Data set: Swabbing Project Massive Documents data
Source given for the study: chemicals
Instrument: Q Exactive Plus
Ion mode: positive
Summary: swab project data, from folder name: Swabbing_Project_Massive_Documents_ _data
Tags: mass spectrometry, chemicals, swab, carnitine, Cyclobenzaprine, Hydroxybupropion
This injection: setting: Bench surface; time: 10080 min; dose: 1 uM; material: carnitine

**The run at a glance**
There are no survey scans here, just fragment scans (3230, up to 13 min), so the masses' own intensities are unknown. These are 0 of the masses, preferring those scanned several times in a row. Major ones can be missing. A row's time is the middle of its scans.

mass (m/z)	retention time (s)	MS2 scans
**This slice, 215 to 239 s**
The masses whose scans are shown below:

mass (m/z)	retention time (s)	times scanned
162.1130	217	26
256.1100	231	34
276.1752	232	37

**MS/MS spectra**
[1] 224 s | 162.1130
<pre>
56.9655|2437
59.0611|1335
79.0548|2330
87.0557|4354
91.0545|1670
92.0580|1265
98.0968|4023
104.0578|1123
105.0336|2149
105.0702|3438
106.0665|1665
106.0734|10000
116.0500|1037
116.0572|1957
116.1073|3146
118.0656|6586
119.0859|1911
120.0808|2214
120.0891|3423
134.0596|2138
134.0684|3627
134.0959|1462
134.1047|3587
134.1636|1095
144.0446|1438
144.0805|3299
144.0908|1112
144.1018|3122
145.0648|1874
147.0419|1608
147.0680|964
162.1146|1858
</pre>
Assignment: Composition C7H16NO3+; not identified further.

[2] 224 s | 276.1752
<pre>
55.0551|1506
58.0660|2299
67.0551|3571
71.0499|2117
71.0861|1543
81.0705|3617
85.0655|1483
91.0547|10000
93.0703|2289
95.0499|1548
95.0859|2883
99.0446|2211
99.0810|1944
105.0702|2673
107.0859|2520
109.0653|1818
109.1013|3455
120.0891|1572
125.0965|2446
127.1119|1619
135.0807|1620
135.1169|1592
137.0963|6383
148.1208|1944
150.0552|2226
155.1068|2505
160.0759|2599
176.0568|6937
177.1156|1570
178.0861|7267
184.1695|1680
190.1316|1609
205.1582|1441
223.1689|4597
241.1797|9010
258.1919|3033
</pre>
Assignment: Low-mass fragments fit 109.1013 C8H13+, 105.0702 C8H9+, 95.0859 C7H11+, 93.0703 C7H9+, 91.0547 C7H7+, 85.0655 C5H9O+, 81.0705 C6H9+, 71.0861 C5H11+, 71.0499 C4H7O+, 67.0551 C5H7+, 58.0660 C3H8N+, 55.0551 C4H7+.

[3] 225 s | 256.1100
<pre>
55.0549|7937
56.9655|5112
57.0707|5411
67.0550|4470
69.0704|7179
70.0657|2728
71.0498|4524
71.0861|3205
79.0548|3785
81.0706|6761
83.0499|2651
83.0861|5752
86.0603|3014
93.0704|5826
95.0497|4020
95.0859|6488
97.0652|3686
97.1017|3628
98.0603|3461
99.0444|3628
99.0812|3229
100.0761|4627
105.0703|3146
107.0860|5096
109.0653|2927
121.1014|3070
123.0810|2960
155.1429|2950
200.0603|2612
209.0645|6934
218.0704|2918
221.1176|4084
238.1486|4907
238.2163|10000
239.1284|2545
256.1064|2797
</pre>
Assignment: Low-mass fragments fit 121.1014 C9H13+, 107.0860 C8H11+, 105.0703 C8H9+, 99.0812 C6H11O+, 97.1017 C7H13+, 95.0859 C7H11+, 93.0704 C7H9+, 86.0603 C4H8NO+, 83.0861 C6H11+, 83.0499 C5H7O+, 81.0706 C6H9+, 79.0548 C6H7+, 71.0861 C5H11+, 71.0498 C4H7O+, 70.0657 C4H8N+, 69.0704 C5H9+, 67.0550 C5H7+, 57.0707 C4H9+, 55.0549 C4H7+.

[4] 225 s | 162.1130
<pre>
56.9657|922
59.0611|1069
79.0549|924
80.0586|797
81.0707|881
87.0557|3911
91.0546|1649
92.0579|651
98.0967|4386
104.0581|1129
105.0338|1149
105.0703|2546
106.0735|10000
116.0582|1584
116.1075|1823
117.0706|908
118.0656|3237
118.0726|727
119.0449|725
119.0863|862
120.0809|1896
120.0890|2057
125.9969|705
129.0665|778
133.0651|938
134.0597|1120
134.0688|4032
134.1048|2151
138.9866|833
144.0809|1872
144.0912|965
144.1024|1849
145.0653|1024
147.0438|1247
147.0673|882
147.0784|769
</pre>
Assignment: Composition C7H16NO3+; not identified further. This scan alone may not settle the call.

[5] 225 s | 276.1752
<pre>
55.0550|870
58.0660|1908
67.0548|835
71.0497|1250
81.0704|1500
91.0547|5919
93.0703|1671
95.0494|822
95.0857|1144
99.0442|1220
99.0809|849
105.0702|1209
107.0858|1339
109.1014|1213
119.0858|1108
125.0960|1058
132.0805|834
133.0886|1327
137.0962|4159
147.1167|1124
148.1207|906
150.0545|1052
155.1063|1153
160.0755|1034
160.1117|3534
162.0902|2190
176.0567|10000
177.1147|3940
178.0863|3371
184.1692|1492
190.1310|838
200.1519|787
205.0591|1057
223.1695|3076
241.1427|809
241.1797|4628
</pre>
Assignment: Low-mass fragments fit 132.0805 C9H10N+, 119.0858 C9H11+, 109.1014 C8H13+, 105.0702 C8H9+, 95.0857 C7H11+, 93.0703 C7H9+, 91.0547 C7H7+, 81.0704 C6H9+, 71.0497 C4H7O+, 67.0548 C5H7+, 58.0660 C3H8N+, 55.0550 C4H7+.

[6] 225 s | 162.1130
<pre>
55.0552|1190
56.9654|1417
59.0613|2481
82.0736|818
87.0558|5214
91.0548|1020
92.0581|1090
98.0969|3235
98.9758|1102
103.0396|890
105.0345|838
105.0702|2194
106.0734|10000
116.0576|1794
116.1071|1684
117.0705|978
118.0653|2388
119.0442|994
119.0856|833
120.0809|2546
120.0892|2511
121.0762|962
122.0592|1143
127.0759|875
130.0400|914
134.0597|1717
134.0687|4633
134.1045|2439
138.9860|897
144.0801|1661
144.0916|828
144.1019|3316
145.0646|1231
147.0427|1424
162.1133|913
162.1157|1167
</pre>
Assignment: Composition C7H16NO3+; not identified further.

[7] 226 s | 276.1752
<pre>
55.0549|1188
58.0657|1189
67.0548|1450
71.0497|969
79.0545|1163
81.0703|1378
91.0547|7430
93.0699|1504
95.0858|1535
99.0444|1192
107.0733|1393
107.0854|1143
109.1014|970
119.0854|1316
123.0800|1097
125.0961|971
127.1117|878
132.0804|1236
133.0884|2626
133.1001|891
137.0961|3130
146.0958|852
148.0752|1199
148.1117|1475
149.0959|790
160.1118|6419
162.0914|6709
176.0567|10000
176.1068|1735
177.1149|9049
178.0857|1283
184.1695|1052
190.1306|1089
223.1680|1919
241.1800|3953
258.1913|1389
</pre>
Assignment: Low-mass fragments fit 132.0804 C9H10N+, 119.0854 C9H11+, 109.1014 C8H13+, 95.0858 C7H11+, 93.0699 C7H9+, 91.0547 C7H7+, 81.0703 C6H9+, 79.0545 C6H7+, 71.0497 C4H7O+, 67.0548 C5H7+, 58.0657 C3H8N+, 55.0549 C4H7+.

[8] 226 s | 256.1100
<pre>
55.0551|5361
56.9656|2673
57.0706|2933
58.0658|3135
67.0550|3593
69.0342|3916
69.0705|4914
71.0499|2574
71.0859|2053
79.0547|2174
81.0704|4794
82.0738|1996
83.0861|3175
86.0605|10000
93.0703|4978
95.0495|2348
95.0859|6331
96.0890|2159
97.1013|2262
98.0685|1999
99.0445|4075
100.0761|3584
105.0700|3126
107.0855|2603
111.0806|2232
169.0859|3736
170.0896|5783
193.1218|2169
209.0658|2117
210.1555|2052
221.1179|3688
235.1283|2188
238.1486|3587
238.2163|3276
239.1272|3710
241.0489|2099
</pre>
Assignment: Ion formula probably C13H19ClNO2+.
Annotated peaks:
  m/z 55.0551 C4H7+
  m/z 57.0706 C4H9+
  m/z 58.0658 C3H8N+
  m/z 67.0550 C5H7+
  m/z 69.0342 C4H5O+
  m/z 69.0705 C5H9+
  m/z 71.0499 C4H7O+
  m/z 71.0859 C5H11+
  m/z 79.0547 C6H7+
  m/z 81.0704 C6H9+
  m/z 83.0861 C6H11+
  m/z 86.0605 C4H8NO+
  m/z 93.0703 C7H9+
  m/z 95.0495 C6H7O+
  m/z 95.0859 C7H11+
  m/z 97.1013 C7H13+
  m/z 99.0445 C5H7O2+
  m/z 100.0761 C5H10NO+
  m/z 105.0700 C8H9+
  m/z 107.0855 C8H11+
  m/z 111.0806 C7H11O+
  m/z 193.1218 C12H17O2+ loss of CH2ClN

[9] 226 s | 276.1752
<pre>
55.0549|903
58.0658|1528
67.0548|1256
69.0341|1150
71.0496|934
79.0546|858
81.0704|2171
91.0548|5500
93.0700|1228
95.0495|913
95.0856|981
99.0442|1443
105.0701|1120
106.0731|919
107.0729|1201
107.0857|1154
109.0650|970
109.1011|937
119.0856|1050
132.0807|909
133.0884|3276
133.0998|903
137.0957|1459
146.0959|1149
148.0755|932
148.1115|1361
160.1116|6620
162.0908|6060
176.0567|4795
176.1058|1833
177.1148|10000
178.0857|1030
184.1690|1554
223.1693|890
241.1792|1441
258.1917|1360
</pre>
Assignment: Low-mass fragments fit 132.0807 C9H10N+, 119.0856 C9H11+, 109.1011 C8H13+, 105.0701 C8H9+, 95.0856 C7H11+, 93.0700 C7H9+, 91.0548 C7H7+, 81.0704 C6H9+, 79.0546 C6H7+, 69.0341 C4H5O+, 67.0548 C5H7+, 58.0658 C3H8N+, 55.0549 C4H7+.

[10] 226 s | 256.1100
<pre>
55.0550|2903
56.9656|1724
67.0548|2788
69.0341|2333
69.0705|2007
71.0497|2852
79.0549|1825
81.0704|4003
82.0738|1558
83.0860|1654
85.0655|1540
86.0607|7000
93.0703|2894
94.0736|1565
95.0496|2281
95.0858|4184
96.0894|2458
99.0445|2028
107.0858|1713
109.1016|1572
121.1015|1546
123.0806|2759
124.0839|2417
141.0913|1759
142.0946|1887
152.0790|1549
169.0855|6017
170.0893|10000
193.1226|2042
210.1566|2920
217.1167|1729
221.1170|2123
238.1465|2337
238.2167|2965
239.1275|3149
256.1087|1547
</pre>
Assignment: Low-mass fragments fit 121.1015 C9H13+, 109.1016 C8H13+, 107.0858 C8H11+, 95.0858 C7H11+, 93.0703 C7H9+, 86.0607 C4H8NO+, 85.0655 C5H9O+, 83.0860 C6H11+, 81.0704 C6H9+, 79.0549 C6H7+, 71.0497 C4H7O+, 69.0705 C5H9+, 69.0341 C4H5O+, 67.0548 C5H7+, 55.0550 C4H7+.

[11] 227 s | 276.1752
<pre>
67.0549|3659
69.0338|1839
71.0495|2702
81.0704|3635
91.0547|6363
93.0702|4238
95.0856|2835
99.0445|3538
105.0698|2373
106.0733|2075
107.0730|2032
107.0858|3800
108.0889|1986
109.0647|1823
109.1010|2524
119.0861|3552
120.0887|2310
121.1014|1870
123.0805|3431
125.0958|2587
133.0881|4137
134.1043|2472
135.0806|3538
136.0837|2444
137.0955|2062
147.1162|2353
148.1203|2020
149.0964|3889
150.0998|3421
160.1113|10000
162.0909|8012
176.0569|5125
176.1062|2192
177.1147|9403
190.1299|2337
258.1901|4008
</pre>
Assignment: Ion formula probably C20H22N+. The call may need more than this one scan.

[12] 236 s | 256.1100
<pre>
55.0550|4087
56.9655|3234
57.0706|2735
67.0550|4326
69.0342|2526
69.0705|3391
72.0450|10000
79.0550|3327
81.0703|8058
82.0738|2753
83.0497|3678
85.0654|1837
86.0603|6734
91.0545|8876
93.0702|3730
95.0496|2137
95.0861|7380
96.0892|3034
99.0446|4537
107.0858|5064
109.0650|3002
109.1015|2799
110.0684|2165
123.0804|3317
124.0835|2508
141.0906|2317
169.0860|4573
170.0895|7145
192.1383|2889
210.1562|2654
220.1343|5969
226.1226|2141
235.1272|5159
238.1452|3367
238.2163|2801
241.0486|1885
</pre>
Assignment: Neutral losses: HCl to 220.1343. Low-mass fragments fit 109.1015 C8H13+, 107.0858 C8H11+, 99.0446 C5H7O2+, 95.0861 C7H11+, 93.0702 C7H9+, 91.0545 C7H7+, 86.0603 C4H8NO+, 85.0654 C5H9O+, 81.0703 C6H9+, 79.0550 C6H7+, 72.0450 C3H6NO+, 69.0705 C5H9+, 69.0342 C4H5O+, 67.0550 C5H7+, 57.0706 C4H9+, 55.0550 C4H7+. Candidate ion formulas, none certain: C13H19ClNO2+ 0.30.

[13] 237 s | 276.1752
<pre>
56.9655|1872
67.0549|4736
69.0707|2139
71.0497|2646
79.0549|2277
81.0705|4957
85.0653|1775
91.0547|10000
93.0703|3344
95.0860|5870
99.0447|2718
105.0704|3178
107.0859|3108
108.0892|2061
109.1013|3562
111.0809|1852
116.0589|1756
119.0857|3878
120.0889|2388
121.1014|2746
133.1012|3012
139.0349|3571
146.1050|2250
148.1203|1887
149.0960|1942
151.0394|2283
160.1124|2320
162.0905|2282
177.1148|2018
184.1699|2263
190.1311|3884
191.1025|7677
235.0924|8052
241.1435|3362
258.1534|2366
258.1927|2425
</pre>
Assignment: Ion formula probably C20H22N+. This scan alone may not settle the call.

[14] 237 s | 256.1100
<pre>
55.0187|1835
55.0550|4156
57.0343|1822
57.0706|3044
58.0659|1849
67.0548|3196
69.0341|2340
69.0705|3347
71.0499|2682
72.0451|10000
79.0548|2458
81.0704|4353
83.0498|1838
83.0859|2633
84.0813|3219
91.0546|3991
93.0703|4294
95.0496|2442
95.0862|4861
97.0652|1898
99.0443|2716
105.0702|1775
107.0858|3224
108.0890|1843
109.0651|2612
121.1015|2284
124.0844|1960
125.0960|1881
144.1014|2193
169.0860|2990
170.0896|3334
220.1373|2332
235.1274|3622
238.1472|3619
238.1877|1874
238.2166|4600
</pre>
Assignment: Low-mass fragments fit 121.1015 C9H13+, 107.0858 C8H11+, 105.0702 C8H9+, 95.0862 C7H11+, 93.0703 C7H9+, 91.0546 C7H7+, 84.0813 C5H10N+, 83.0859 C6H11+, 83.0498 C5H7O+, 81.0704 C6H9+, 79.0548 C6H7+, 72.0451 C3H6NO+, 71.0499 C4H7O+, 69.0705 C5H9+, 69.0341 C4H5O+, 67.0548 C5H7+, 58.0659 C3H8N+, 57.0706 C4H9+, 57.0343 C3H5O+, 55.0550 C4H7+, 55.0187 C3H3O+.

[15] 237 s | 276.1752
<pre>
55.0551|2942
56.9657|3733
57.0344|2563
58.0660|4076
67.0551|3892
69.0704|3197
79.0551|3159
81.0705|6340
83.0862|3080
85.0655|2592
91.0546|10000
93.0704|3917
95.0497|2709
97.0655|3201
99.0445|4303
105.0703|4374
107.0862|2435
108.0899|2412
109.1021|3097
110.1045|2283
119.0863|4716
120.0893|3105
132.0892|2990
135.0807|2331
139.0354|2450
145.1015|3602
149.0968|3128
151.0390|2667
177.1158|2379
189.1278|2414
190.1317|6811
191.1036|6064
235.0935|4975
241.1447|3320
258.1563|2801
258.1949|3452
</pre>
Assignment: Ion formula probably C20H22N+. This scan alone may not settle the call.

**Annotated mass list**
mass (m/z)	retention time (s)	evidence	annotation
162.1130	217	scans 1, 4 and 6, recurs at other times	probably C7H16NO3+ (perhaps background, or a peak's tail)
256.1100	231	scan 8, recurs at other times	tentatively C13H19ClNO2+ (perhaps background, or a peak's tail)
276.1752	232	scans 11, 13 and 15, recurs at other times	tentatively C20H22N+ (perhaps background, or a peak's tail)